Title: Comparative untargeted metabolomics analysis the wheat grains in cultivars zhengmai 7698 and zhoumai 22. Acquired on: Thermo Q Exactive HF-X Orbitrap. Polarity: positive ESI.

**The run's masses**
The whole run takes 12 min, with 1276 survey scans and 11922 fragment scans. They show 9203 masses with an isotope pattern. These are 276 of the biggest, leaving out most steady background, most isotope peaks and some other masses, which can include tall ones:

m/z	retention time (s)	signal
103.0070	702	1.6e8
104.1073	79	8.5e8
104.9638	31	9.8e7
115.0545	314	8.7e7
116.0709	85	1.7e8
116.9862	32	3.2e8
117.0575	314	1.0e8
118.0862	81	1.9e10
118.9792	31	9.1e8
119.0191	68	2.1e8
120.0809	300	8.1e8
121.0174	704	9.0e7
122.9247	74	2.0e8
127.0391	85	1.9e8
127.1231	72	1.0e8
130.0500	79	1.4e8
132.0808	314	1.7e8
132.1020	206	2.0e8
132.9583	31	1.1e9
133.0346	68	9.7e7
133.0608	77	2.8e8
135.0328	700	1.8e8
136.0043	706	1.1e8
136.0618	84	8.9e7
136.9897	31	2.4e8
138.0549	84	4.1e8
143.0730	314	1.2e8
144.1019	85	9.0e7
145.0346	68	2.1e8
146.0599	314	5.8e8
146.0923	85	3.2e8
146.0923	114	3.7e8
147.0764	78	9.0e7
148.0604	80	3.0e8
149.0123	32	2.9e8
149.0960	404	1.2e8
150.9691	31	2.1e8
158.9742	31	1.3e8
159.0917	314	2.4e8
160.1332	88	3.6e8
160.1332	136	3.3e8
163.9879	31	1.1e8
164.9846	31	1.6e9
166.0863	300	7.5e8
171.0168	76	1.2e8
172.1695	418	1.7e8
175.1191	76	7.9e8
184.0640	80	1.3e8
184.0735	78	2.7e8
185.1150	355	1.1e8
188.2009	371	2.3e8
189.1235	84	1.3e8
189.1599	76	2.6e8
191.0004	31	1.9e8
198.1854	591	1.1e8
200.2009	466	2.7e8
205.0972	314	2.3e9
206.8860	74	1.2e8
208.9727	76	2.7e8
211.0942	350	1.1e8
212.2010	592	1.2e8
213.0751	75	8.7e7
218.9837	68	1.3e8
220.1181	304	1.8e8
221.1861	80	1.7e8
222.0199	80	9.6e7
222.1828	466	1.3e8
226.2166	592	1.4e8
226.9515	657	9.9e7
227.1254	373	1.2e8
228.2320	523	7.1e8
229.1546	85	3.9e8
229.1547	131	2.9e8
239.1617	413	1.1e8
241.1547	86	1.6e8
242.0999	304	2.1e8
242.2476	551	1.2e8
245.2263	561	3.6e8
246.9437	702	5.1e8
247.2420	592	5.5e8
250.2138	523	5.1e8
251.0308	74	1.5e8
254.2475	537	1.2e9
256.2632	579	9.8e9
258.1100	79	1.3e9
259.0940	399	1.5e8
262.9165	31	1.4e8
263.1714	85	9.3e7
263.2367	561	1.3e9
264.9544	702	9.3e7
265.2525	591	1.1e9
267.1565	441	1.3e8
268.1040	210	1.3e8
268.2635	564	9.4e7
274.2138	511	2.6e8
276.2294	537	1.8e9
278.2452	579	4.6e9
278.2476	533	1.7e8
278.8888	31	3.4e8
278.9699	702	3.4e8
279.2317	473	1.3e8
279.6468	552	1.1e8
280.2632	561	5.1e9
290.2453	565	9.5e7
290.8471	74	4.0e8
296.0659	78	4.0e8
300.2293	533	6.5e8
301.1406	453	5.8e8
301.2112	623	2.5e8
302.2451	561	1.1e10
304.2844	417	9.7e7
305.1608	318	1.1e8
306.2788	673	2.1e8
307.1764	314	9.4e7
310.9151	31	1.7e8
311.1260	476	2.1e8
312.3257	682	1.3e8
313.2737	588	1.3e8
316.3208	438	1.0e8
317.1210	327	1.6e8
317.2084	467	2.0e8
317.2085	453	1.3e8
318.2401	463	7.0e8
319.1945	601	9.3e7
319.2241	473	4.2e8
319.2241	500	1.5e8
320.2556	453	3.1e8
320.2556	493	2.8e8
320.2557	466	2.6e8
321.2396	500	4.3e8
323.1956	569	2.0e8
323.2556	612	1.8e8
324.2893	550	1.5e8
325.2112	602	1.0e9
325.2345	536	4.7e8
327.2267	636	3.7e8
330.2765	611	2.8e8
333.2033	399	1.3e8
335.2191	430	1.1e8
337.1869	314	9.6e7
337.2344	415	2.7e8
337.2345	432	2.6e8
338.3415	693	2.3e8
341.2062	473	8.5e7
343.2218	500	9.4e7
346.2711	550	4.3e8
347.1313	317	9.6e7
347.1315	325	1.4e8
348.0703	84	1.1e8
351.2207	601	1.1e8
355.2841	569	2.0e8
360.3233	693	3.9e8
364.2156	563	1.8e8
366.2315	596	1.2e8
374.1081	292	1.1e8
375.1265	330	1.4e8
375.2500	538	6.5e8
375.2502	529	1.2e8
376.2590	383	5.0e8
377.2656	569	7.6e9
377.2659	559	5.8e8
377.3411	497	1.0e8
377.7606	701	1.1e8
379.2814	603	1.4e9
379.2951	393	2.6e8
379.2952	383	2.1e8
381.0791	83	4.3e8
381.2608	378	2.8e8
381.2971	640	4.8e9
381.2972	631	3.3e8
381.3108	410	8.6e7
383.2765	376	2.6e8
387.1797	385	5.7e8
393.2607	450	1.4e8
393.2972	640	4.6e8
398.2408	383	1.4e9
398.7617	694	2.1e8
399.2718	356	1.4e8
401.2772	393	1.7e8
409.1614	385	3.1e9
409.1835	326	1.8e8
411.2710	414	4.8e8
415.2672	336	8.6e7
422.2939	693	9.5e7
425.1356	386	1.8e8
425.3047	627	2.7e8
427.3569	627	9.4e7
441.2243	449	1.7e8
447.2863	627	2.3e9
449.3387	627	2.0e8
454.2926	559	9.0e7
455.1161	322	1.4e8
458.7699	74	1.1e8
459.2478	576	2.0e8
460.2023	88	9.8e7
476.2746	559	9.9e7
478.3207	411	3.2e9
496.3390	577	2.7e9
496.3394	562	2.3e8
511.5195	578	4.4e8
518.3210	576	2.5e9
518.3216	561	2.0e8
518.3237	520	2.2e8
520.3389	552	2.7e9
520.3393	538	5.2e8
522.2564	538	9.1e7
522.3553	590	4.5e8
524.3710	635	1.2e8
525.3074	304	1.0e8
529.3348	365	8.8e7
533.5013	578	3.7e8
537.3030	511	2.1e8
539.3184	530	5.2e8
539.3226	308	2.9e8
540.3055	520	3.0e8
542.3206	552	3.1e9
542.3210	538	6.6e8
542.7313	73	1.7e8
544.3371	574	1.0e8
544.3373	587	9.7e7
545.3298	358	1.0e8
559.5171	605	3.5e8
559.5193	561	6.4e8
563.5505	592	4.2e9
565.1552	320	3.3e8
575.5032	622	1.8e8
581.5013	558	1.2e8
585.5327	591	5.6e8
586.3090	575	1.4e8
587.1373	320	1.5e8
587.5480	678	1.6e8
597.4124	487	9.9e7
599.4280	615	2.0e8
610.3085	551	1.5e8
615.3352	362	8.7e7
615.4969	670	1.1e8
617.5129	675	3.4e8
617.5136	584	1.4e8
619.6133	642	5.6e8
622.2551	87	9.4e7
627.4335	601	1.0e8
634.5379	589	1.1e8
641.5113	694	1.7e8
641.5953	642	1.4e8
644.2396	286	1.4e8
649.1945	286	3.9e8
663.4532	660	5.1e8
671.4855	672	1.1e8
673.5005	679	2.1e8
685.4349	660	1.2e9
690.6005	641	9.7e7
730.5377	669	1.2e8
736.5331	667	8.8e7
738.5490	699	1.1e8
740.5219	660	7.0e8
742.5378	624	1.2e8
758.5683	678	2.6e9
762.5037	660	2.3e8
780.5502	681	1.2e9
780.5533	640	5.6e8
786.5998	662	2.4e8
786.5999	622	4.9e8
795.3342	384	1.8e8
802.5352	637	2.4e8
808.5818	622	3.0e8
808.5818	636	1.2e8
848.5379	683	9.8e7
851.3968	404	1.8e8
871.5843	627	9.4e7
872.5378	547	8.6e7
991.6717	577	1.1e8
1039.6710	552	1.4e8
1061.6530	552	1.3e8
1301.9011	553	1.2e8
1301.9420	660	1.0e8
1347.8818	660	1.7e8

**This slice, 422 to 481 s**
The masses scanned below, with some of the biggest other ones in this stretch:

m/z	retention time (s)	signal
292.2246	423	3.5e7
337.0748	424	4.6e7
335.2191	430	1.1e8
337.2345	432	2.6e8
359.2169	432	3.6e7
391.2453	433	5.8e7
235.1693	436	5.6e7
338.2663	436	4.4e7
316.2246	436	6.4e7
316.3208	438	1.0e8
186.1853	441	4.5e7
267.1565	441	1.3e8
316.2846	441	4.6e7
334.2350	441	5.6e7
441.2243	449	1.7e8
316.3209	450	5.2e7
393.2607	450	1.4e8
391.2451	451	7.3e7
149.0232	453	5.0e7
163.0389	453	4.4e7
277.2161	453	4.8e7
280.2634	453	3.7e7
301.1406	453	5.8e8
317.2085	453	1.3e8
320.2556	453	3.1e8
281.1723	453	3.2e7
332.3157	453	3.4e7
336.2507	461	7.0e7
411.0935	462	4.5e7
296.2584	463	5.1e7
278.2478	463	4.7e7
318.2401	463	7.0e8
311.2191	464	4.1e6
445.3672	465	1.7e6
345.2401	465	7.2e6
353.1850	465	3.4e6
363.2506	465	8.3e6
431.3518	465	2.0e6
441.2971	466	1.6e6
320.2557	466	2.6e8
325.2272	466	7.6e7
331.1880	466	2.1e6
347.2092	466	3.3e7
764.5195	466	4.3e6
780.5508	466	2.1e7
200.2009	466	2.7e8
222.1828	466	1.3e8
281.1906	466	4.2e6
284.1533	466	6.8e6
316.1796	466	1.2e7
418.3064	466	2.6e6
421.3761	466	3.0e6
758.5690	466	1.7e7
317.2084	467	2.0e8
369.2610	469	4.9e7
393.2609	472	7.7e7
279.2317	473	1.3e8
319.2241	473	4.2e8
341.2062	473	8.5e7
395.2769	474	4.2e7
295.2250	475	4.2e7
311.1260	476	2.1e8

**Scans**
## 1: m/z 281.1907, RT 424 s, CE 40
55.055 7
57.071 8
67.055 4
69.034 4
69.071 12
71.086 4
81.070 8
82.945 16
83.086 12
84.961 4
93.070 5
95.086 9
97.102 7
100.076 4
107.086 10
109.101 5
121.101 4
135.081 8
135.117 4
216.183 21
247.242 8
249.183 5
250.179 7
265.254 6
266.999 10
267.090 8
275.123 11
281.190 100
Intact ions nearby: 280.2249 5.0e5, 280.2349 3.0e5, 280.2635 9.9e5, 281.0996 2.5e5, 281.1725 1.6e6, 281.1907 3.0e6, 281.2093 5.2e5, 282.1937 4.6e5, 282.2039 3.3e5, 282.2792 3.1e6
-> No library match. No formula scored well. Fragments with one fitting formula: 135.117 C10H15+, 135.081 C9H11O+, 121.101 C9H13+, 109.101 C8H13+, 107.086 C8H11+, 97.102 C7H13+, 95.086 C7H11+, 93.070 C7H9+, 83.086 C6H11+, 81.070 C6H9+, 71.086 C5H11+, 69.071 C5H9+, 69.034 C4H5O+, 67.055 C5H7+, 57.071 C4H9+. The spectrum may be mixed.

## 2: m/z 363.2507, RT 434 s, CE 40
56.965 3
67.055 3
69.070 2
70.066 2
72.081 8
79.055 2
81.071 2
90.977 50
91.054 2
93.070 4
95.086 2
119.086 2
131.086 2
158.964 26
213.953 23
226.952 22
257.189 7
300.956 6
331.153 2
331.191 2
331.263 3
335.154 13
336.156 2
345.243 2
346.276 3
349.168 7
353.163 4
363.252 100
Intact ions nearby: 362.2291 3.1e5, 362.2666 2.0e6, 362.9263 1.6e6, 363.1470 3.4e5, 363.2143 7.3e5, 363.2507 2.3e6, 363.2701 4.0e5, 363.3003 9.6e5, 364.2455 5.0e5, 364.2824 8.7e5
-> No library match. No formula scored well. Fragments with one fitting formula: 93.070 C7H9+, 72.081 C4H10N+, 67.055 C5H7+. The spectrum may be mixed.

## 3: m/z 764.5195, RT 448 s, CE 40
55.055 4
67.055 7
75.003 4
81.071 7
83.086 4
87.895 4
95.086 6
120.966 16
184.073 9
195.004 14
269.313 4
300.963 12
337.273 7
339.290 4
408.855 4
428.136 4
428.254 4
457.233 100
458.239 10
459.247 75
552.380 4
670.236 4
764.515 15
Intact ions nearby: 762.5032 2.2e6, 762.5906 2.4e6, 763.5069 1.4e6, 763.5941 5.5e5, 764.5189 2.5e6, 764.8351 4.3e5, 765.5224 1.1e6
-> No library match. No formula scored well. Fragments with one fitting formula: 95.086 C7H11+, 81.071 C6H9+, 67.055 C5H7+.

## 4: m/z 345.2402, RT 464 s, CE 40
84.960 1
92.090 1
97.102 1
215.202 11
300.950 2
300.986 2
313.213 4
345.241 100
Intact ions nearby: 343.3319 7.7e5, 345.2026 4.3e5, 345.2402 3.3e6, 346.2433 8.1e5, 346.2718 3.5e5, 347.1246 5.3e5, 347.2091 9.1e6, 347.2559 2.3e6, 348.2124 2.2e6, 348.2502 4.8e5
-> Tentative composition C20H34NaO3+. This ion alone may not settle the call.

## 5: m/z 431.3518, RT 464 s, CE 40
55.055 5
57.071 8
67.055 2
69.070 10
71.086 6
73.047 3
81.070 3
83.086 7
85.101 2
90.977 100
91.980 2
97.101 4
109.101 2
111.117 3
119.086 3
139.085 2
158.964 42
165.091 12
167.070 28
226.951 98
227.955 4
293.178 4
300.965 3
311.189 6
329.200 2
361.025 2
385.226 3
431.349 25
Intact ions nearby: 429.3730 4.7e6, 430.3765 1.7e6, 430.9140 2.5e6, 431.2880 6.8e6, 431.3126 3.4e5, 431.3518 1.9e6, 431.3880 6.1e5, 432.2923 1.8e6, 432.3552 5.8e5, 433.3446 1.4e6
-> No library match. No formula scored well. Fragments with one fitting formula: 83.086 C6H11+, 71.086 C5H11+, 69.070 C5H9+, 57.071 C4H9+, 55.055 C4H7+. The spectrum may be mixed.

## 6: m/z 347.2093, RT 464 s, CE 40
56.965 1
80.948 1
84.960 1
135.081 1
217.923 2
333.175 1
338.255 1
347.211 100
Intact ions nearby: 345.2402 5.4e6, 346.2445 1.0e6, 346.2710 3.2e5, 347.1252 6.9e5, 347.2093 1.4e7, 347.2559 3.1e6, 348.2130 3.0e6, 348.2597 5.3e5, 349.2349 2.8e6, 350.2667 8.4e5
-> The ion is C21H28N2NaO+. This ion alone may not settle the call.

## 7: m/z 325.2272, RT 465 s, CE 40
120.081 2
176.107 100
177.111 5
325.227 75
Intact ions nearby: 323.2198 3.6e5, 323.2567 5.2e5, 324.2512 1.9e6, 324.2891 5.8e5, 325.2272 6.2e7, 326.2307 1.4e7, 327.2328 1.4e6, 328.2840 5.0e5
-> The ion is C21H29N2O+. (p = 0.93).
Annotated peaks: 176.107 = C11H14NO+ (loss of C10H15N) | 325.227 = precursor

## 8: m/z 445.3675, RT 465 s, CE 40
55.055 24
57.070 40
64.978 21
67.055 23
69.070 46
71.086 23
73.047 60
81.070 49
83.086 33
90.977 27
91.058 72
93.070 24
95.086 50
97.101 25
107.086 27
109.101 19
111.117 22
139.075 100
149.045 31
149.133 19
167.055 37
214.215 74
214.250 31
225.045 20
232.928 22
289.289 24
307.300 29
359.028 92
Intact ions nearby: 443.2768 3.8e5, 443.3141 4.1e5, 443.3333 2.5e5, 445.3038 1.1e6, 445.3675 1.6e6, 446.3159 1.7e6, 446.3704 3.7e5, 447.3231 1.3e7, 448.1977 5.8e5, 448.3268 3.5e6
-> Tentative composition C29H49O3+. (p = 0.89).
Annotated peaks: 55.055 = C4H7+ | 57.070 = C4H9+ | 67.055 = C5H7+ | 69.070 = C5H9+ | 71.086 = C5H11+ | 81.070 = C6H9+ | 83.086 = C6H11+ | 93.070 = C7H9+ | 95.086 = C7H11+ | 97.101 = C7H13+ | 107.086 = C8H11+ | 109.101 = C8H13+ | 111.117 = C8H15+ | 139.075 = C8H11O2+ | 149.133 = C11H17+ | 289.289 = C21H37+ (loss of C8H12O3) | 307.300 = C21H39O+ (loss of C8H10O2)

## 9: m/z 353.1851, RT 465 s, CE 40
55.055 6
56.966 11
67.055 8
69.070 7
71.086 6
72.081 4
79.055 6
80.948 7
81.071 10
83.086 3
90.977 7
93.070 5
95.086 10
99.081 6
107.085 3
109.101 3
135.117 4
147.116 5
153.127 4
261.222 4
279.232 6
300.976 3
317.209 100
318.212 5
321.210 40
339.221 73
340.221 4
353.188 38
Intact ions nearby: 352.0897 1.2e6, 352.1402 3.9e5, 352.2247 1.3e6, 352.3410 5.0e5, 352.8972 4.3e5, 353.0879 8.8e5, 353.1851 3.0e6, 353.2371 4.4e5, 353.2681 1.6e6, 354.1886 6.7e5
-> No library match. No formula scored well. Neutral losses: HCl to 317.209. Fragments with one fitting formula: 99.081 C6H11O+, 95.086 C7H11+, 81.071 C6H9+, 79.055 C6H7+, 71.086 C5H11+, 69.070 C5H9+, 67.055 C5H7+, 55.055 C4H7+. The spectrum may be mixed.

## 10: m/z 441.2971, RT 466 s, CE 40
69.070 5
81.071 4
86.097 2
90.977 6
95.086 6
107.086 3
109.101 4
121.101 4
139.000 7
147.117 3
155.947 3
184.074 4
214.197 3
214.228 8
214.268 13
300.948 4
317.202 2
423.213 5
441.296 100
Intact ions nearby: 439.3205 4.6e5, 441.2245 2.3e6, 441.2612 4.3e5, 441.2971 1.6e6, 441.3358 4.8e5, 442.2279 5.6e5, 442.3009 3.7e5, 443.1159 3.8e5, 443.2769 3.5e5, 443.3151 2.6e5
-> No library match. No formula scored well. Fragments with one fitting formula: 147.117 C11H15+, 121.101 C9H13+, 109.101 C8H13+, 107.086 C8H11+, 95.086 C7H11+, 86.097 C5H12N+, 81.071 C6H9+, 69.070 C5H9+. The spectrum may be mixed.

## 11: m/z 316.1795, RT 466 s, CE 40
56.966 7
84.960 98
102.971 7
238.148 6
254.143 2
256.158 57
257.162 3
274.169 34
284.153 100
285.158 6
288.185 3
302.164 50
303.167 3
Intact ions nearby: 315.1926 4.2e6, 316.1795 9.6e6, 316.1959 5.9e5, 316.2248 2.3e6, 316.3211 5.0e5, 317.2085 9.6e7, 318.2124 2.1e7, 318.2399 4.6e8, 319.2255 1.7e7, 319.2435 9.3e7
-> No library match. No formula scored well. Neutral losses: CH4O to 284.153, C2H2O to 274.169, C2H4O2 to 256.158.

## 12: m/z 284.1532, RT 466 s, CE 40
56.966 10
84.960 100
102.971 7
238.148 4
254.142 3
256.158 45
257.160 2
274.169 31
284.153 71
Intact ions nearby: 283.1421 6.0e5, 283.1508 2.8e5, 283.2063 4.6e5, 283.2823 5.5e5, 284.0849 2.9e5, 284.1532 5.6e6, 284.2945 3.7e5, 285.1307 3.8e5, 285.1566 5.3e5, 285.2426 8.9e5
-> Reads as calcium adduct ion (CaC13H26NO3+). (p = 0.69)

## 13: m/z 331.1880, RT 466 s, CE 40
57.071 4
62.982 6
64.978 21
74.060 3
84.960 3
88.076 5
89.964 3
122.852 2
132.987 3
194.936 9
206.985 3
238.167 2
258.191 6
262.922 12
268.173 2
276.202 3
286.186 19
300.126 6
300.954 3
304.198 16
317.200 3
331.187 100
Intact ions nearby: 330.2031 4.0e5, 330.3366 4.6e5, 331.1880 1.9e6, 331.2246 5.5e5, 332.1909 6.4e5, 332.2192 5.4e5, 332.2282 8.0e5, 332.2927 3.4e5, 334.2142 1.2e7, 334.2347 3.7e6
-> Tentative composition C18H28NaO4+. This ion alone may not settle the call.

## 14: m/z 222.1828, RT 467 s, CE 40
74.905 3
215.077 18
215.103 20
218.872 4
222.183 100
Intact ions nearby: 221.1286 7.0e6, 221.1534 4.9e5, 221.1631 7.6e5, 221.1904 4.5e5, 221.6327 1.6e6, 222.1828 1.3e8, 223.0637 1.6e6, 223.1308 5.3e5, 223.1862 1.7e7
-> The ion is C12H25NNaO+. This ion alone may not settle the call.

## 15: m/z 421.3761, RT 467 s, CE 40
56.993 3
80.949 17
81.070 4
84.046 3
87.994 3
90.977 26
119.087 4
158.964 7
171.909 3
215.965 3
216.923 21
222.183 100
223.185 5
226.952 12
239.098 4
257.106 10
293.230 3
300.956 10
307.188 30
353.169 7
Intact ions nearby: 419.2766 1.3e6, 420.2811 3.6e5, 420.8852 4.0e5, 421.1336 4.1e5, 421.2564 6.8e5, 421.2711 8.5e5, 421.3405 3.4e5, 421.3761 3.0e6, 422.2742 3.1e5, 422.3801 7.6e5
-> Appears at about the same time as scan 14, and the two masses fit one molecule, C12H25NO, as [M+Na]+ there and [2M+Na]+ here. So this ion is probably C24H50N2NaO2+.

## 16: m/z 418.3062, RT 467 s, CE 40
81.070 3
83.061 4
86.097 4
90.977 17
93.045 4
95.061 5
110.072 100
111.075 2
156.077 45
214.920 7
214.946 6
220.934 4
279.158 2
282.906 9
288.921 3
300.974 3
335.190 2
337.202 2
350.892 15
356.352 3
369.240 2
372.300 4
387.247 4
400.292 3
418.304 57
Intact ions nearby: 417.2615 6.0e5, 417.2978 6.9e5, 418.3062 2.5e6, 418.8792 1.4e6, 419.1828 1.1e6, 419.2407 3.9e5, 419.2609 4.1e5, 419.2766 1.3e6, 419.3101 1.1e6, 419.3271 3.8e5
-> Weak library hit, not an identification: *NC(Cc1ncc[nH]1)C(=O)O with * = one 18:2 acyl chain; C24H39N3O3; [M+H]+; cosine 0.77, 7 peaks. Formula candidates: C24H40N3O3+ 0.91. Top candidate: [M+H]+ of C24H39N3O3. Under C24H40N3O3+: assigned product ions: 156.077 C6H10N3O2+, 110.072 C5H8N3+, 95.061 C5H7N2+.

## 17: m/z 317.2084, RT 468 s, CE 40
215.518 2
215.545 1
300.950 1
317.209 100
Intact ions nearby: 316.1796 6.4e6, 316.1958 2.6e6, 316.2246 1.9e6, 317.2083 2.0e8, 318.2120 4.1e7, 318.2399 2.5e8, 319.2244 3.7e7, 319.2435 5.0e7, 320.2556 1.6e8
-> The ion is C18H30NaO3+. This ion alone may not settle the call.

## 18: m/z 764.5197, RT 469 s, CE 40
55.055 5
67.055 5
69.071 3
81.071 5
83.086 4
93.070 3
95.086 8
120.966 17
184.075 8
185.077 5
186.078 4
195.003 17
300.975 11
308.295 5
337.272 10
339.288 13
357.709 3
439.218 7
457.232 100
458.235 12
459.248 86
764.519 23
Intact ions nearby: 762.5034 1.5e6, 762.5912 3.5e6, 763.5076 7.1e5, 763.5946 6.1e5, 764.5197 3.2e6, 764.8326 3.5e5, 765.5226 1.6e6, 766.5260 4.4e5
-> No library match. No formula scored well. Fragments with one fitting formula: 95.086 C7H11+, 67.055 C5H7+, 55.055 C4H7+.

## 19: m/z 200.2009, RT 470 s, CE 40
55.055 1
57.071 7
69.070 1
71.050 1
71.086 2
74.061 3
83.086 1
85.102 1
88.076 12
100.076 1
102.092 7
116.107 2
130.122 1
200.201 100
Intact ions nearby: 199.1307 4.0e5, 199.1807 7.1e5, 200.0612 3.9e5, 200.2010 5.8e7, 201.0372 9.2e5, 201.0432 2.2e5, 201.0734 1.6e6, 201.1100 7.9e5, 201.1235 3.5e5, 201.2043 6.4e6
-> Elutes with scan 14, and together they fit one molecule, C12H25NO, as [M+Na]+ there and [M+H]+ here. [M+H]+ of C12H25NO; probably Dodecanamide, CCCCCCCCCCCC(N)=O or a near isomer. (p = 0.76).
Annotated peaks: 55.055 = C4H7+ (loss of C8H19NO) | 57.071 = C4H9+ (loss of C8H17NO) | 69.070 = C5H9+ (loss of C7H17NO) | 71.050 = C4H7O+ (loss of C8H19N) | 71.086 = C5H11+ (loss of C7H15NO) | 74.061 = C3H8NO+ (loss of C9H18) | 83.086 = C6H11+ (loss of C6H15NO) | 85.102 = C6H13+ (loss of C6H13NO) | 88.076 = C4H10NO+ (loss of C8H16) | 100.076 = C5H10NO+ (loss of C7H16) | 102.092 = C5H12NO+ (loss of C7H14) | 116.107 = C6H14NO+ (loss of C6H12) | 130.122 = C7H16NO+ (loss of C5H10) | 200.201 = precursor

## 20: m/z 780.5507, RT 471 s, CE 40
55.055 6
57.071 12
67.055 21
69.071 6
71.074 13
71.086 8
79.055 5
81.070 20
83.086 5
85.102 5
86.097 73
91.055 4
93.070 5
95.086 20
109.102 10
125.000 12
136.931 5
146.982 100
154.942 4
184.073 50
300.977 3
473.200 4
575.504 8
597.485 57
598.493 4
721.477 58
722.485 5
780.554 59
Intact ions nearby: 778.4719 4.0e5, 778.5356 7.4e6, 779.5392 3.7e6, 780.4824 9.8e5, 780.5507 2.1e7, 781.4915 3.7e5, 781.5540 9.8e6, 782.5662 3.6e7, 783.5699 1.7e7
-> C42H80NNaO8P+; most likely C42H80NO8P as [M+Na]+. No structure assigned. (p = 0.90). Class: Glycerophospholipids.
Annotated peaks: 55.055 = C4H7+ | 57.071 = C4H9+ | 67.055 = C5H7+ | 69.071 = C5H9+ | 71.086 = C5H11+ | 79.055 = C6H7+ | 81.070 = C6H9+ | 83.086 = C6H11+ | 85.102 = C6H13+ | 86.097 = C5H12N+ | 93.070 = C7H9+ | 95.086 = C7H11+ | 109.102 = C8H13+ | 146.982 = C2H5NaO4P+ | 598.493 = C33H70NNaO4P+ (loss of C9H10O4) | 721.477 = C39H71NaO8P+ (loss of C3H9N) | 780.554 = precursor

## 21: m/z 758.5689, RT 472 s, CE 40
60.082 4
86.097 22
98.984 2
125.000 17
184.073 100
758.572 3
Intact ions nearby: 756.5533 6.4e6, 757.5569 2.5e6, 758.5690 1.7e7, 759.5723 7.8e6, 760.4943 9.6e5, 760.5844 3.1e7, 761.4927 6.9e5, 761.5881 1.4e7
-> phosphatidylcholine; PC 34:2; C42H80NO8P; [M+H]+.
Annotated peaks: 86.097 = C5H12N+ | 125.000 = C2H6O4P+ | 184.073 = C5H15NO4P+ | 758.572 = precursor

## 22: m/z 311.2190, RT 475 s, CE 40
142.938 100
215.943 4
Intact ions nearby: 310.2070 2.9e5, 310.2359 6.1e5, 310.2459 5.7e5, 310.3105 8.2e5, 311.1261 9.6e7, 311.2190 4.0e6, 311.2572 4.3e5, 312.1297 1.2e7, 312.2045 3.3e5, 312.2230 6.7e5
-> Tentative composition C16H32NaO4+. This scan alone may not settle the call. The spectrum may be mixed.

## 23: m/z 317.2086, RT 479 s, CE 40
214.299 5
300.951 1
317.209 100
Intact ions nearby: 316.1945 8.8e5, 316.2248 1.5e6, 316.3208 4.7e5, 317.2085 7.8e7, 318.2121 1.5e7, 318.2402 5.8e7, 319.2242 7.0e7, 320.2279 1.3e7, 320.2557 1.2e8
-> The ion is C18H30NaO3+. This ion alone may not settle the call.

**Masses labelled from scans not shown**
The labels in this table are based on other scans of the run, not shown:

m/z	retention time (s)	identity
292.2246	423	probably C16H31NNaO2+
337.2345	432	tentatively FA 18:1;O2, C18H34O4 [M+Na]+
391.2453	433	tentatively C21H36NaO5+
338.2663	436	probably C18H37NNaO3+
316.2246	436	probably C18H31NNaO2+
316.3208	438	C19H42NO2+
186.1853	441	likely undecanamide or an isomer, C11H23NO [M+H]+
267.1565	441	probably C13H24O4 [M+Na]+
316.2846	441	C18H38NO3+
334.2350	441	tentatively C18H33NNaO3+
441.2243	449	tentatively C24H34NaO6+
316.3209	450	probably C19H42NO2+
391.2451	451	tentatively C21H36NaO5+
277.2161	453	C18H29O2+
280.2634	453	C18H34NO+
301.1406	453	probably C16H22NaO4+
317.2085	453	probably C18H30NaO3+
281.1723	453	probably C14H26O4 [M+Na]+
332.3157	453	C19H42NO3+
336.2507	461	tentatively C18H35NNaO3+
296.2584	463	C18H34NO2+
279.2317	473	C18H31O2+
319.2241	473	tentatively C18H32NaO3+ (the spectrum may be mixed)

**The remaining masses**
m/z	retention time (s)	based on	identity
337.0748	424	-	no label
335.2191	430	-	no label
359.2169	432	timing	probably [M+2Na-H]+ of the molecule that gives 337.2345 (tentatively FA 18:1;O2)
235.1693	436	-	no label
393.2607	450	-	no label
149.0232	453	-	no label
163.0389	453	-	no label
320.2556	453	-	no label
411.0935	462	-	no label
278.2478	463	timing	probably [M+H-H2O]+ of the molecule that gives 296.2584 (C18H33NO2)
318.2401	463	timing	probably [M+Na]+ of the molecule that gives 296.2584 (C18H33NO2)
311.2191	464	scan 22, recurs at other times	tentatively C16H32NaO4+ (the spectrum may be mixed) (perhaps background, or a peak's tail)
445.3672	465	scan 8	tentatively C29H49O3+
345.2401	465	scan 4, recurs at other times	tentatively C20H34NaO3+ (perhaps background, or a peak's tail)
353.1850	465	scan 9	no label
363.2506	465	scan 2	no label
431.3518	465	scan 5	no label
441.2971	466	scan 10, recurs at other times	no label (perhaps background, or a peak's tail)
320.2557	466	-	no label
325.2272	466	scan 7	C21H29N2O+
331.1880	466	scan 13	tentatively C18H28NaO4+
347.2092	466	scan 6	probably C21H28N2NaO+
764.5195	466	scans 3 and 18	no label
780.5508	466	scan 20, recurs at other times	probably C42H80NO8P [M+Na]+ (perhaps background, or a peak's tail)
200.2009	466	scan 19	likely Dodecanamide or an isomer, C12H25NO [M+H]+, usually a lab contaminant
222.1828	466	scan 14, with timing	probably [M+Na]+ of the molecule that gives 200.2009 (likely Dodecanamide or an isomer), usually a lab contaminant
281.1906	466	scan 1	no label
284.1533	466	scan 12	probably a calcium adduct ion
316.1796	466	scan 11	no label
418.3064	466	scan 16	no label
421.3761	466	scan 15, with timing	probably [2M+Na]+ of the molecule that gives 200.2009 (likely Dodecanamide or an isomer), usually a lab contaminant
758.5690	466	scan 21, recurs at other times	PC 34:2, C42H80NO8P [M+H]+ (perhaps background, or a peak's tail)
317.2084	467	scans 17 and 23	probably C18H30NaO3+
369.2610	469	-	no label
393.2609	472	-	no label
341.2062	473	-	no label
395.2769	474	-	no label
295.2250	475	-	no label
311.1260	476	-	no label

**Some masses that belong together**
- At 432 s, 2 masses probably come from one molecule, tentatively FA 18:1;O2 (C18H34O4): 337.2345 [M+Na]+ and 359.2169 [M+2Na-H]+.
- At 463 s, 3 masses probably come from one molecule, C18H33NO2: 296.2584 [M+H]+, 318.2401 [M+Na]+ and 278.2478 [M+H-H2O]+.
- At 466 s, 3 masses probably come from one molecule, likely Dodecanamide or an isomer (C12H25NO), usually a lab contaminant: 200.2009 [M+H]+, 222.1828 [M+Na]+ and 421.3761 [2M+Na]+.